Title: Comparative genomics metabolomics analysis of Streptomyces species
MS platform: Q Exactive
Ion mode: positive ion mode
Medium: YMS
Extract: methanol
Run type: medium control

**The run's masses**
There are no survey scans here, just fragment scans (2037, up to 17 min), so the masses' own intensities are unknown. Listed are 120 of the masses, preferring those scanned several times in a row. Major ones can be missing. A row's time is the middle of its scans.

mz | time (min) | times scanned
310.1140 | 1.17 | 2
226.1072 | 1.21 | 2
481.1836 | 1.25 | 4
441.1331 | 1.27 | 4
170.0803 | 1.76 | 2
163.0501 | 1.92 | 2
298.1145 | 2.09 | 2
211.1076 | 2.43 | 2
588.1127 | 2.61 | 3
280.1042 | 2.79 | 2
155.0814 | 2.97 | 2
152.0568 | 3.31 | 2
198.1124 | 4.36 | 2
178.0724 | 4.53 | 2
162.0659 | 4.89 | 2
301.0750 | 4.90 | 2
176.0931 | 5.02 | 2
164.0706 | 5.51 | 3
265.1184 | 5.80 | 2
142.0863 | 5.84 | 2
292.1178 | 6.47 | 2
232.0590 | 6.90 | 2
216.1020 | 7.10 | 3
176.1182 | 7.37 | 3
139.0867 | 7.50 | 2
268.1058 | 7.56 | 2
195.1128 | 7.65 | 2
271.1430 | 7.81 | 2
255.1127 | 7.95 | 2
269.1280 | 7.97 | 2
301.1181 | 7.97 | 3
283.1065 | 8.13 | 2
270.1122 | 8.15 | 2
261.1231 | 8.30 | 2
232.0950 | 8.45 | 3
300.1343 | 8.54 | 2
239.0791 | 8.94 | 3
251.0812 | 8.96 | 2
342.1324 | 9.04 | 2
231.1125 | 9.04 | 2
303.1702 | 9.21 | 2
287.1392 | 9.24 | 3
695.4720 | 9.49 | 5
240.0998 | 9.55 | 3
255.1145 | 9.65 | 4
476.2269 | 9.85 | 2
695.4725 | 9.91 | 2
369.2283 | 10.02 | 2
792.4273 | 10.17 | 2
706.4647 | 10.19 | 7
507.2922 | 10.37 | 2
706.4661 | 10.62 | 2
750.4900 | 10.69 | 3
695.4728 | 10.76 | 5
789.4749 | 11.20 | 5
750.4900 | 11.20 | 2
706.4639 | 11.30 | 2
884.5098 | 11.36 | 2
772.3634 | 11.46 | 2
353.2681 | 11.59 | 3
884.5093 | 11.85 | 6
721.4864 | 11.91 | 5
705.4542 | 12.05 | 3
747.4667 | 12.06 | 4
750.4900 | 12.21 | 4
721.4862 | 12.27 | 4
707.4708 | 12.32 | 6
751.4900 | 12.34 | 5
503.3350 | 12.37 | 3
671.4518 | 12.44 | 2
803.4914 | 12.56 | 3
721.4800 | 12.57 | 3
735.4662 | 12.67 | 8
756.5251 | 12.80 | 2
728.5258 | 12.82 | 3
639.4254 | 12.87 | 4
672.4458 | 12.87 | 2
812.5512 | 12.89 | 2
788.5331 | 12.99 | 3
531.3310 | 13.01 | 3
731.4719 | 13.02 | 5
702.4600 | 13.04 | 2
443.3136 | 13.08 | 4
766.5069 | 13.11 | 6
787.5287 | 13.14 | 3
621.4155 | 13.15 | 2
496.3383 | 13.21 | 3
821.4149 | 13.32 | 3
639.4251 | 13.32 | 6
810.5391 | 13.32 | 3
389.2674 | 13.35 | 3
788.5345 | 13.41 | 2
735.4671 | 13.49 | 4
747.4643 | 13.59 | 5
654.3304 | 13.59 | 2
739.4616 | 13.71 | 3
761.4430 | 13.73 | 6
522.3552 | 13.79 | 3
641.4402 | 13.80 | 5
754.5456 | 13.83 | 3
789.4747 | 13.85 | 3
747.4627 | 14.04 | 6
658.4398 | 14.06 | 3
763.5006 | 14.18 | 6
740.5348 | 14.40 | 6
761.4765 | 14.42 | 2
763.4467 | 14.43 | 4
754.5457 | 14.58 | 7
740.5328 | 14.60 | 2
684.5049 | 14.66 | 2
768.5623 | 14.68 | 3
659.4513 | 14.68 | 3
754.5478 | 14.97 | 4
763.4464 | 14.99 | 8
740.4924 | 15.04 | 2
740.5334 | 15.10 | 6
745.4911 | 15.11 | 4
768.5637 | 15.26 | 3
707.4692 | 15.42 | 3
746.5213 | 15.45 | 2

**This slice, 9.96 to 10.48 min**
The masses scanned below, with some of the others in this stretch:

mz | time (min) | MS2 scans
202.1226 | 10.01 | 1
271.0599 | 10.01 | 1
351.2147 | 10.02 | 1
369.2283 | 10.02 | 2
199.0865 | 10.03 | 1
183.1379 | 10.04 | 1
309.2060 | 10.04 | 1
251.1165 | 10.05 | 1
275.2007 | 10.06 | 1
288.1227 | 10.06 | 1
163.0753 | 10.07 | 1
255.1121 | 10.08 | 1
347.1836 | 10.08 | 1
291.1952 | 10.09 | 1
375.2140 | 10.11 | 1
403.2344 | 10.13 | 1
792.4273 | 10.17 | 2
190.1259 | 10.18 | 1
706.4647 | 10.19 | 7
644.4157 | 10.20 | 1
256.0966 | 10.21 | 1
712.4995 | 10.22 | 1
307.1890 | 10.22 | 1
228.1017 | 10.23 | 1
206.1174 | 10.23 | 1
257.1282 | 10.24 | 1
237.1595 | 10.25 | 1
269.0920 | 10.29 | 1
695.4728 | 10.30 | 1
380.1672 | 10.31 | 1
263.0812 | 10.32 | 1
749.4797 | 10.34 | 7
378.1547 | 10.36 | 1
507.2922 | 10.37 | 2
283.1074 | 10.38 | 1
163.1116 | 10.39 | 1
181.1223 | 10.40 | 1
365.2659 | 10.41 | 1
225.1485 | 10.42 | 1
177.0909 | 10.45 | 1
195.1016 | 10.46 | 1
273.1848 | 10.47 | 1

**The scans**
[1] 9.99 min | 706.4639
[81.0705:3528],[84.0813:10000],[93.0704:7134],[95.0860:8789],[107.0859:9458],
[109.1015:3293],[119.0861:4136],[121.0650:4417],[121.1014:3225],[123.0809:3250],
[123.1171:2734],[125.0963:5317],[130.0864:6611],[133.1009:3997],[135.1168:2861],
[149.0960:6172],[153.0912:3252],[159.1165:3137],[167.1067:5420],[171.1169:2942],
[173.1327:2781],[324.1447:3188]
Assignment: Low-mass fragments fit 173.1327 C13H17+, 171.1169 C13H15+, 149.0960 C10H13O+, 135.1168 C10H15+, 133.1009 C10H13+, 130.0864 C6H12NO2+, 125.0963 C8H13O+, 123.1171 C9H15+, 123.0809 C8H11O+, 121.1014 C9H13+, 121.0650 C8H9O+, 119.0861 C9H11+, 109.1015 C8H13+, 107.0859 C8H11+, 95.0860 C7H11+, 93.0704 C7H9+, 84.0813 C5H10N+, 81.0705 C6H9+. Commonly read as 84.0813 (lysine or pipecolate immonium), though other structures fit. Ranked ion formulas (unconfirmed): C38H64N3O9+ 0.43; C36H69NO10P+ 0.41.

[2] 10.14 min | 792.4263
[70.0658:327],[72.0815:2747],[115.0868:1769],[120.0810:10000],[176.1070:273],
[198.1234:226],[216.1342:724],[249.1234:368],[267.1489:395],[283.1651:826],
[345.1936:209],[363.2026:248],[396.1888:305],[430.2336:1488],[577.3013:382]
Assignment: Ion formula probably C41H58N7O9+. (p = 0.79).
Peaks:
  m/z 72.0815 C4H10N+
  m/z 115.0868 C5H11N2O+
  m/z 120.0810 C8H10N+
  m/z 216.1342 C9H18N3O3+
  m/z 283.1651 C14H23N2O4+
  m/z 430.2336 C23H32N3O5+

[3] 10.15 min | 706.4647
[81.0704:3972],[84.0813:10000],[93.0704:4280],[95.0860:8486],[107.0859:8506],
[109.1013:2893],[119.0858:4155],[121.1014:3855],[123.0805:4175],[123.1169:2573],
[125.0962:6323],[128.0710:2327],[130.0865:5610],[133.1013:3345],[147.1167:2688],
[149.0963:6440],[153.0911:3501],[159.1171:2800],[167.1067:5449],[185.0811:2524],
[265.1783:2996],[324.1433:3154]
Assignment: Low-mass fragments fit 159.1171 C12H15+, 149.0963 C10H13O+, 147.1167 C11H15+, 133.1013 C10H13+, 130.0865 C6H12NO2+, 128.0710 C6H10NO2+, 125.0962 C8H13O+, 123.1169 C9H15+, 123.0805 C8H11O+, 121.1014 C9H13+, 119.0858 C9H11+, 109.1013 C8H13+, 107.0859 C8H11+, 95.0860 C7H11+, 93.0704 C7H9+, 84.0813 C5H10N+, 81.0704 C6H9+. Commonly read as 84.0813 (lysine or pipecolate immonium), though other structures fit.

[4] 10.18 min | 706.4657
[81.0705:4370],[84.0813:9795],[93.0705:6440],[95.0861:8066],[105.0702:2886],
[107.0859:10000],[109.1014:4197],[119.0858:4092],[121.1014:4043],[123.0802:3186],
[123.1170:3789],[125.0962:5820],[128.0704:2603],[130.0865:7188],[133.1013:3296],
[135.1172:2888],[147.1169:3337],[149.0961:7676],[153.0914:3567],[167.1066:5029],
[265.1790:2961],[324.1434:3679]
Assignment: Low-mass fragments fit 153.0914 C9H13O2+, 149.0961 C10H13O+, 147.1169 C11H15+, 135.1172 C10H15+, 133.1013 C10H13+, 130.0865 C6H12NO2+, 128.0704 C6H10NO2+, 125.0962 C8H13O+, 123.1170 C9H15+, 123.0802 C8H11O+, 121.1014 C9H13+, 119.0858 C9H11+, 109.1014 C8H13+, 107.0859 C8H11+, 105.0702 C8H9+, 95.0861 C7H11+, 93.0705 C7H9+, 84.0813 C5H10N+, 81.0705 C6H9+. Commonly read as 84.0813 (lysine or pipecolate immonium), though other structures fit.

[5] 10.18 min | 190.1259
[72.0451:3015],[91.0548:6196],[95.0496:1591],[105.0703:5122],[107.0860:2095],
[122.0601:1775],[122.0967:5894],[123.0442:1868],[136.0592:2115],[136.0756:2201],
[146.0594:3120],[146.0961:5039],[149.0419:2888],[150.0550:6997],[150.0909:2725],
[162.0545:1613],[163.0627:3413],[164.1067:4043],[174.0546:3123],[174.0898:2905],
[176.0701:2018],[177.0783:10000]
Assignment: No confident match or formula.

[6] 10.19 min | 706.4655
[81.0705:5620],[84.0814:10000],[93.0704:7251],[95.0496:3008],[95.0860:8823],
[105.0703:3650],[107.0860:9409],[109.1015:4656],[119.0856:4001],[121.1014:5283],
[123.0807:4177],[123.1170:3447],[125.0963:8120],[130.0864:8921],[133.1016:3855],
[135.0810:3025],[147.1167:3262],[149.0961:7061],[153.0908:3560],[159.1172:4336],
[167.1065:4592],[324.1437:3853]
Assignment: Ranked ion formulas (unconfirmed): C36H69NO10P+ 0.71. Under C36H69NO10P+: fragments: 324.1437 C16H22NO6+, 167.1065 C10H15O2+, 159.1172 C12H15+, 153.0908 C9H13O2+, 149.0961 C10H13O+, 147.1167 C11H15+, 135.0810 C9H11O+, 133.1016 C10H13+, 130.0864 C6H12NO2+, 125.0963 C8H13O+, 123.1170 C9H15+, 123.0807 C8H11O+, 121.1014 C9H13+, 119.0856 C9H11+, 109.1015 C8H13+, 107.0860 C8H11+, 105.0703 C8H9+, 95.0860 C7H11+, 95.0496 C6H7O+, 93.0704 C7H9+, 84.0814 C5H10N+, 81.0705 C6H9+.

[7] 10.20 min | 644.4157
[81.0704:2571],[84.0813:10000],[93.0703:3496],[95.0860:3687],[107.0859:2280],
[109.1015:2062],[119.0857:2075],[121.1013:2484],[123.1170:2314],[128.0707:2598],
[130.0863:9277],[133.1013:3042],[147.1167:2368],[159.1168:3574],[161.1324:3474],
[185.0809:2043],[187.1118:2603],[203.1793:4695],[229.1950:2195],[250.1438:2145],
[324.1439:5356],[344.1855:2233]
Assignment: Ion formula C37H58NO8+; adduct and structure open. (p = 0.98).
Peaks:
  m/z 81.0704 C6H9+
  m/z 84.0813 C5H10N+
  m/z 93.0703 C7H9+
  m/z 95.0860 C7H11+
  m/z 107.0859 C8H11+
  m/z 109.1015 C8H13+
  m/z 119.0857 C9H11+
  m/z 121.1013 C9H13+
  m/z 123.1170 C9H15+
  m/z 128.0707 C6H10NO2+
  m/z 130.0863 C6H12NO2+
  m/z 133.1013 C10H13+
  m/z 147.1167 C11H15+
  m/z 159.1168 C12H15+
  m/z 161.1324 C12H17+
  m/z 185.0809 C9H13O4+
  m/z 187.1118 C13H15O+
  m/z 203.1793 C15H23+
  m/z 229.1950 C17H25+
  m/z 250.1438 C14H20NO3+
  m/z 324.1439 C16H22NO6+
  m/z 344.1855 C20H26NO4+

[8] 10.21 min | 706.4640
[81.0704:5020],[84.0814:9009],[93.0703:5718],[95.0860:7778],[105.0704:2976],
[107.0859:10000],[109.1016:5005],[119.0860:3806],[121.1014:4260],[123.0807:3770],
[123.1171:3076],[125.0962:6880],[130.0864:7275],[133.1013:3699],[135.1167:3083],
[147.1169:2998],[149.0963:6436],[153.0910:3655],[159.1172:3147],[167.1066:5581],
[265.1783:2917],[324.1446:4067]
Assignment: Low-mass fragments fit 159.1172 C12H15+, 149.0963 C10H13O+, 147.1169 C11H15+, 135.1167 C10H15+, 133.1013 C10H13+, 130.0864 C6H12NO2+, 125.0962 C8H13O+, 123.1171 C9H15+, 123.0807 C8H11O+, 121.1014 C9H13+, 119.0860 C9H11+, 109.1016 C8H13+, 107.0859 C8H11+, 105.0704 C8H9+, 95.0860 C7H11+, 93.0703 C7H9+, 84.0814 C5H10N+, 81.0704 C6H9+. Commonly read as 84.0814 (lysine or pipecolate immonium), though other structures fit. Ranked ion formulas (unconfirmed): C38H64N3O9+ 0.50; C36H69NO10P+ 0.40.

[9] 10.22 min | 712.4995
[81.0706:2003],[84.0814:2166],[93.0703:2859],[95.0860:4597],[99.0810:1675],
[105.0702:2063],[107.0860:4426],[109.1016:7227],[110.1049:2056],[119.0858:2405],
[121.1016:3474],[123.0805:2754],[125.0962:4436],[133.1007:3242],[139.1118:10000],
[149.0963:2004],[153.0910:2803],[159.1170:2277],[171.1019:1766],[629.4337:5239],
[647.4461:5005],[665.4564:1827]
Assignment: Ion formula C39H70NO10+; adduct and structure open. (p = 0.94).
Peaks:
  m/z 81.0706 C6H9+
  m/z 93.0703 C7H9+
  m/z 95.0860 C7H11+
  m/z 99.0810 C6H11O+
  m/z 105.0702 C8H9+
  m/z 107.0860 C8H11+
  m/z 109.1016 C8H13+
  m/z 119.0858 C9H11+
  m/z 121.1016 C9H13+
  m/z 123.0805 C8H11O+
  m/z 125.0962 C8H13O+
  m/z 133.1007 C10H13+
  m/z 139.1118 C9H15O+
  m/z 149.0963 C10H13O+
  m/z 153.0910 C9H13O2+
  m/z 159.1170 C12H15+
  m/z 171.1019 C9H15O3+

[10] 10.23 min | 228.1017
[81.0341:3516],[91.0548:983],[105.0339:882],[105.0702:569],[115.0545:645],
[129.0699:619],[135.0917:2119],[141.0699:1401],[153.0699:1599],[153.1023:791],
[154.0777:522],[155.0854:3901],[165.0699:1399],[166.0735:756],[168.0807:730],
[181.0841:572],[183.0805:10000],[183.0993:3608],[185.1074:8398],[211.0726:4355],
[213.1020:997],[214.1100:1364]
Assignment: Ion formula C14H14NO2+; adduct and structure open. (p = 0.99).
Peaks:
  m/z 81.0341 C5H5O+
  m/z 91.0548 C7H7+
  m/z 105.0339 C7H5O+
  m/z 105.0702 C8H9+
  m/z 115.0545 C9H7+
  m/z 129.0699 C10H9+ (loss of C4H5NO2)
  m/z 141.0699 C11H9+ (loss of C3H5NO2)
  m/z 153.0699 C12H9+ (loss of C2H5NO2)
  m/z 155.0854 C12H11+ (loss of C2H3NO2)
  m/z 165.0699 C13H9+ (loss of CH5NO2)
  m/z 168.0807 C12H10N+ (loss of C2H4O2)
  m/z 183.0805 C13H11O+ (loss of CH3NO)

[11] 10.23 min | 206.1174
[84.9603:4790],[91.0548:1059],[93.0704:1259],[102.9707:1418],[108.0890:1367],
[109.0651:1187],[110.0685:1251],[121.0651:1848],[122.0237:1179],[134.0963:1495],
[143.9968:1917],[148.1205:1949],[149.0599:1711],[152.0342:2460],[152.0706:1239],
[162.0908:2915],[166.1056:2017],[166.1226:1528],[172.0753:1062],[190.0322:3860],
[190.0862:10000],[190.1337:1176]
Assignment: Ion C12H16NO2+, likely [M+H]+ of C12H15NO2; structure open. (p = 0.90).
Structure candidates for C12H15NO2 [M+H]+, most likely first:
  Dehydrosalsolidine, COc1cc2c(cc1OC)C(C)=NCC2 0.14
  6,7-dimethoxy-3-methyl-3,4-dihydroisoquinoline, COc1cc2c(cc1OC)CC(C)N=C2 0.03
  none of these 0.83
Peaks:
  m/z 91.0548 C7H7+
  m/z 93.0704 C7H9+
  m/z 109.0651 C7H9O+ (loss of C5H7NO)
  m/z 121.0651 C8H9O+ (loss of C4H7NO)
  m/z 122.0237 C6H4NO2+ (loss of C6H12)
  m/z 134.0963 C9H12N+ (loss of C3H4O2)
  m/z 149.0599 C9H9O2+ (loss of C3H7N)
  m/z 152.0706 C8H10NO2+ (loss of C4H6)
  m/z 162.0908 C10H12NO+ (loss of C2H4O)
  m/z 172.0753 C11H10NO+
  m/z 190.0862 C11H12NO2+ (loss of CH4)

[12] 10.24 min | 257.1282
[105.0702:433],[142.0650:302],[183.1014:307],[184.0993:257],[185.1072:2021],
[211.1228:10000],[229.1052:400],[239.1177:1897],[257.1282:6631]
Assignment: Ion formula C15H17N2O2+; adduct and structure open. (p = 1.00).
Peaks:
  m/z 105.0702 C8H9+
  m/z 185.1072 C12H13N2+ (loss of C3H4O2)
  m/z 211.1228 C14H15N2+ (loss of CH2O2)
  m/z 239.1177 C15H15N2O+ (loss of H2O)
  m/z 257.1282 C15H17N2O2+ (precursor)

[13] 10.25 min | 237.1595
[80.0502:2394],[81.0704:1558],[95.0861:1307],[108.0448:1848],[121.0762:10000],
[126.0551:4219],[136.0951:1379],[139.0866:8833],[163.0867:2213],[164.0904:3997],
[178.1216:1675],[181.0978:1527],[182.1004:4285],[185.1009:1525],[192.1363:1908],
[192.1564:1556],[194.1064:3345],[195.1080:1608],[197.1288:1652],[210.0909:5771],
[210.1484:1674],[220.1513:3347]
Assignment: Losses from the precursor: HCN to 210.1484, C4H8 to 181.0978. Low-mass fragments fit 139.0866 C7H11N2O+, 126.0551 C6H8NO2+, 121.0762 C7H9N2+, 108.0448 C6H6NO+, 95.0861 C7H11+, 81.0704 C6H9+.

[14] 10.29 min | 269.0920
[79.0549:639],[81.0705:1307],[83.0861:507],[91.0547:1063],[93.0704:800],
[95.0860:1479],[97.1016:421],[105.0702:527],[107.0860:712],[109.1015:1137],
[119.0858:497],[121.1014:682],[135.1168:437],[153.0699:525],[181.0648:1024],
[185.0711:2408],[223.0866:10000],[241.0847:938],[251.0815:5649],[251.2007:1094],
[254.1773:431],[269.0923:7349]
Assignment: Ion C15H13N2O3+, likely [M+H]+ of C15H12N2O3; structure open. (p = 0.98).
Structure candidates for C15H12N2O3 [M+H]+, most likely first:
  4-oxo-4-(9H-pyrido[3,4-b]indol-1-yl)butanoic acid, O=C(O)CCC(=O)c1nccc2c1[nH]c1ccccc12 0.43
  4-oxo-4-(9H-pyrido[2,3-b]indol-6-yl)butanoic acid, O=C(O)CCC(=O)c1ccc2[nH]c3ncccc3c2c1 0.05
  none of these 0.52
Peaks:
  m/z 79.0549 C6H7+
  m/z 91.0547 C7H7+
  m/z 93.0704 C7H9+
  m/z 105.0702 C8H9+
  m/z 153.0699 C12H9+
  m/z 181.0648 C13H9O+ (loss of C2H4N2O2)
  m/z 185.0711 C11H9N2O+ (loss of C4H4O2)
  m/z 223.0866 C14H11N2O+ (loss of CH2O2)
  m/z 251.0815 C15H11N2O2+ (loss of H2O)
  m/z 269.0923 C15H13N2O3+ (precursor)

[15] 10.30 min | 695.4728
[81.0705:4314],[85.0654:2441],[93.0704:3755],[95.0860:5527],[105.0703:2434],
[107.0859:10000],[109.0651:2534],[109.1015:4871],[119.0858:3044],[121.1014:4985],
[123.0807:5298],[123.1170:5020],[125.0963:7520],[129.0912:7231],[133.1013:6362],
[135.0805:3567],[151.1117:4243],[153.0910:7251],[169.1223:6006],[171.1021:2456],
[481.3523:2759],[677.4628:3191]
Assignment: Ion C39H67O10+; neutral C39H66O10, RDBE 7; structure open.
Peaks:
  m/z 81.0705 C6H9+
  m/z 85.0654 C5H9O+
  m/z 93.0704 C7H9+
  m/z 95.0860 C7H11+
  m/z 105.0703 C8H9+
  m/z 107.0859 C8H11+
  m/z 109.0651 C7H9O+
  m/z 109.1015 C8H13+
  m/z 119.0858 C9H11+
  m/z 121.1014 C9H13+
  m/z 123.0807 C8H11O+
  m/z 123.1170 C9H15+
  m/z 125.0963 C8H13O+
  m/z 129.0912 C7H13O2+
  m/z 133.1013 C10H13+
  m/z 135.0805 C9H11O+
  m/z 151.1117 C10H15O+
  m/z 153.0910 C9H13O2+
  m/z 169.1223 C10H17O2+
  m/z 171.1021 C9H15O3+
  m/z 481.3523 C28H49O6+
  m/z 677.4628 C39H65O9+ (loss of H2O)

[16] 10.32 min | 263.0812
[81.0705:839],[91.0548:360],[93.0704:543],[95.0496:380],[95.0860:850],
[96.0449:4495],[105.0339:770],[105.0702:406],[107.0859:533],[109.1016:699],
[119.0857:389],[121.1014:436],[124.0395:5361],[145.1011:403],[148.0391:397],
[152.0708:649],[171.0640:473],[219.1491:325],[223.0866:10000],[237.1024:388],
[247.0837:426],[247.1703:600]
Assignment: Ranked ion formulas (unconfirmed): C16H11N2O2+ 0.66. Under C16H11N2O2+: assigned product ions: 124.0395 C6H6NO2+, 105.0339 C7H5O+.

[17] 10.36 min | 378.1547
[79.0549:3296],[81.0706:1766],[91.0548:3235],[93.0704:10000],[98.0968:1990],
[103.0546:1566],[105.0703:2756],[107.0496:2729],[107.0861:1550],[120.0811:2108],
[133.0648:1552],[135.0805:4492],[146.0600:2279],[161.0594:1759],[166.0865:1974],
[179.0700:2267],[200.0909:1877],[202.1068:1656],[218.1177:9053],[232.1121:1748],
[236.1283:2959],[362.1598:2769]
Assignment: Ion formula probably C19H24NO7+. (p = 0.84).
Peaks:
  m/z 79.0549 C6H7+
  m/z 81.0706 C6H9+
  m/z 91.0548 C7H7+
  m/z 93.0704 C7H9+
  m/z 98.0968 C6H12N+
  m/z 103.0546 C8H7+
  m/z 105.0703 C8H9+
  m/z 107.0496 C7H7O+
  m/z 107.0861 C8H11+
  m/z 120.0811 C8H10N+
  m/z 133.0648 C9H9O+
  m/z 135.0805 C9H11O+
  m/z 146.0600 C9H8NO+
  m/z 161.0594 C10H9O2+
  m/z 166.0865 C9H12NO2+
  m/z 179.0700 C10H11O3+
  m/z 202.1068 C9H16NO4+
  m/z 218.1177 C13H16NO2+
  m/z 232.1121 C17H14N+
  m/z 236.1283 C13H18NO3+

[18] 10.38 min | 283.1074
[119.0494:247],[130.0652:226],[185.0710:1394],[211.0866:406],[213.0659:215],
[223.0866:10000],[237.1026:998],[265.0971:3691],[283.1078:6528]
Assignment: Ion formula C16H15N2O3+; adduct and structure open. (p = 0.96).
Peaks:
  m/z 185.0710 C11H9N2O+ (loss of C5H6O2)
  m/z 211.0866 C13H11N2O+ (loss of C3H4O2)
  m/z 223.0866 C14H11N2O+ (loss of C2H4O2)
  m/z 237.1026 C15H13N2O+ (loss of CH2O2)
  m/z 265.0971 C16H13N2O2+ (loss of H2O)
  m/z 283.1078 C16H15N2O3+ (precursor)

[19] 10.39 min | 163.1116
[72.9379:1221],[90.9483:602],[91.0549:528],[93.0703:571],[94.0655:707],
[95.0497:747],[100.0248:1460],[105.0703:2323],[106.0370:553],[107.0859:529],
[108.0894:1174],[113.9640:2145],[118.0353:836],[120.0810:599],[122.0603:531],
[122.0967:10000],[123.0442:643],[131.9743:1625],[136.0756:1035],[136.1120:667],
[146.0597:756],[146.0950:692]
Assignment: Ion C11H15O+, likely [M+H]+ of C11H14O; structure open. Much of the strong signal is not assigned to this ion.

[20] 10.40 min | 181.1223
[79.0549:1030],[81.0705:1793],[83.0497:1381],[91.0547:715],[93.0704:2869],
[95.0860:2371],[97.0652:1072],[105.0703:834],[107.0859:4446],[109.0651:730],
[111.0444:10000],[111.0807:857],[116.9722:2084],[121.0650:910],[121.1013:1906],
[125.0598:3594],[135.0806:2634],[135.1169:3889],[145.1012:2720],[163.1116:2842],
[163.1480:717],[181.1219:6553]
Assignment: Ion C11H17O2+, likely [M+H]+ of C11H16O2; structure open. (p = 0.84).
Peaks:
  m/z 79.0549 C6H7+
  m/z 81.0705 C6H9+
  m/z 83.0497 C5H7O+ (loss of C6H10O)
  m/z 91.0547 C7H7+ (loss of C4H10O2)
  m/z 93.0704 C7H9+ (loss of C4H8O2)
  m/z 95.0860 C7H11+ (loss of C4H6O2)
  m/z 97.0652 C6H9O+ (loss of C5H8O)
  m/z 105.0703 C8H9+ (loss of C3H8O2)
  m/z 107.0859 C8H11+ (loss of C3H6O2)
  m/z 109.0651 C7H9O+ (loss of C4H8O)
  m/z 111.0444 C6H7O2+ (loss of C5H10)
  m/z 111.0807 C7H11O+ (loss of C4H6O)
  m/z 121.0650 C8H9O+ (loss of C3H8O)
  m/z 121.1013 C9H13+ (loss of C2H4O2)
  m/z 125.0598 C7H9O2+ (loss of C4H8)
  m/z 135.0806 C9H11O+ (loss of C2H6O)
  m/z 135.1169 C10H15+ (loss of CH2O2)
  m/z 145.1012 C11H13+ (loss of 2 H2O)
  m/z 163.1116 C11H15O+ (loss of H2O)
  m/z 181.1219 C11H17O2+ (precursor)

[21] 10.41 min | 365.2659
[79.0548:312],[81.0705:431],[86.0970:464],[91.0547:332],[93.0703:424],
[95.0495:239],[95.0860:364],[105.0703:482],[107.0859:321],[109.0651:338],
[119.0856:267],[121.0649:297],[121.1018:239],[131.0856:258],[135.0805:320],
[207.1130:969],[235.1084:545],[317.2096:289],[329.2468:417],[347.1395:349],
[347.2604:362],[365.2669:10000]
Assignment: Low-mass fragments fit 135.0805 C9H11O+, 131.0856 C10H11+, 121.1018 C9H13+, 121.0649 C8H9O+, 119.0856 C9H11+, 109.0651 C7H9O+, 107.0859 C8H11+, 105.0703 C8H9+, 95.0860 C7H11+, 95.0495 C6H7O+, 93.0703 C7H9+, 91.0547 C7H7+, 86.0970 C5H12N+, 81.0705 C6H9+, 79.0548 C6H7+. Commonly read as 91.0547 (benzyl or tropylium), 86.0970 (leucine or isoleucine immonium), though other structures fit.

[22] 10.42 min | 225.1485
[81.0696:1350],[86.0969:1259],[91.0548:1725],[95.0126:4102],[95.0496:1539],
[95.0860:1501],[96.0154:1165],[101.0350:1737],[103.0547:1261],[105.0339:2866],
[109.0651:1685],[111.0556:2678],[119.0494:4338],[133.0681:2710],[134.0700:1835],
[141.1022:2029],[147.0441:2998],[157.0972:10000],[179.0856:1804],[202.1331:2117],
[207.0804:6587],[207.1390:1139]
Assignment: Losses from the precursor: H2O to 207.1390. Low-mass fragments fit 157.0972 C7H13N2O2+, 109.0651 C7H9O+, 95.0860 C7H11+, 95.0496 C6H7O+, 95.0126 C5H3O2+, 91.0548 C7H7+, 86.0969 C5H12N+, 81.0696 C6H9+. Commonly read as 91.0548 (benzyl or tropylium), though other structures fit.

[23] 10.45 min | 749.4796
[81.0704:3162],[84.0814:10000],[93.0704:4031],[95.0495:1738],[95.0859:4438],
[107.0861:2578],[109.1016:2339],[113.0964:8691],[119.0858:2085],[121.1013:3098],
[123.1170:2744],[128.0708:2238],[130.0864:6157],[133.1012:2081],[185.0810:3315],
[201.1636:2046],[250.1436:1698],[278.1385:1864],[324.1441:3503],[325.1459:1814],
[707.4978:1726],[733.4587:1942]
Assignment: Low-mass fragments fit 133.1012 C10H13+, 130.0864 C6H12NO2+, 128.0708 C6H10NO2+, 123.1170 C9H15+, 121.1013 C9H13+, 119.0858 C9H11+, 113.0964 C7H13O+, 109.1016 C8H13+, 107.0861 C8H11+, 95.0859 C7H11+, 95.0495 C6H7O+, 93.0704 C7H9+, 84.0814 C5H10N+, 81.0704 C6H9+. Commonly read as 84.0814 (lysine or pipecolate immonium), though other structures fit. Ranked ion formulas (unconfirmed): C37H69N2O13+ 0.27.

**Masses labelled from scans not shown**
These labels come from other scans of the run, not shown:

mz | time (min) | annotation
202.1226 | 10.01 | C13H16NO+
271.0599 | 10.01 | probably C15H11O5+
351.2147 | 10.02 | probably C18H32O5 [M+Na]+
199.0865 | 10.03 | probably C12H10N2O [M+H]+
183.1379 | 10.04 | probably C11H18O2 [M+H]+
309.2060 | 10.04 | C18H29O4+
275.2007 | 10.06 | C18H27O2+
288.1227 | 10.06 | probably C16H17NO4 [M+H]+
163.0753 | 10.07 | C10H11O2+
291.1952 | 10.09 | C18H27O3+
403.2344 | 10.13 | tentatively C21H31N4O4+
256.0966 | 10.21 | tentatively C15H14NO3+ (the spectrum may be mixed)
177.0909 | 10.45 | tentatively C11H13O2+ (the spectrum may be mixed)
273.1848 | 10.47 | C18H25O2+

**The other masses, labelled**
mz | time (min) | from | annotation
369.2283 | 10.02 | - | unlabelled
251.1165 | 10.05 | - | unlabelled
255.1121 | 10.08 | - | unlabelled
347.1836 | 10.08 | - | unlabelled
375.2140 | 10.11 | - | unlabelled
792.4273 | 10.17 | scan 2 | tentatively C41H58N7O9+
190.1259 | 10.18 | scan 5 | unlabelled
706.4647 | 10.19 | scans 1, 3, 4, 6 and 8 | unlabelled
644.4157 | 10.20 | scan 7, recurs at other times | C37H58NO8+ (perhaps background, or a peak's tail)
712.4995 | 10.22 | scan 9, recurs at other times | C39H70NO10+ (perhaps background, or a peak's tail)
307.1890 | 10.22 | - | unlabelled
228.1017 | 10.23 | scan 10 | C14H14NO2+
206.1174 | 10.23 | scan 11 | probably C12H15NO2 [M+H]+
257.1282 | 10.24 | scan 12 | C15H17N2O2+
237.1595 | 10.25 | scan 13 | unlabelled
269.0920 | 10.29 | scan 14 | probably C15H12N2O3 [M+H]+
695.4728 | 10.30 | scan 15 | C39H67O10+
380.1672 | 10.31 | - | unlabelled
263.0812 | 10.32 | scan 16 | unlabelled
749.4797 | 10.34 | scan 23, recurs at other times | unlabelled (perhaps background, or a peak's tail)
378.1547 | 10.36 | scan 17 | tentatively C19H24NO7+
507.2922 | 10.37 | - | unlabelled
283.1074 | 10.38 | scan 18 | C16H15N2O3+
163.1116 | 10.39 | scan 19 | probably C11H14O [M+H]+ (the spectrum may be mixed)
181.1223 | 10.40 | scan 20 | probably C11H16O2 [M+H]+
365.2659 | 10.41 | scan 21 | unlabelled
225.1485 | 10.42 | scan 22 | unlabelled
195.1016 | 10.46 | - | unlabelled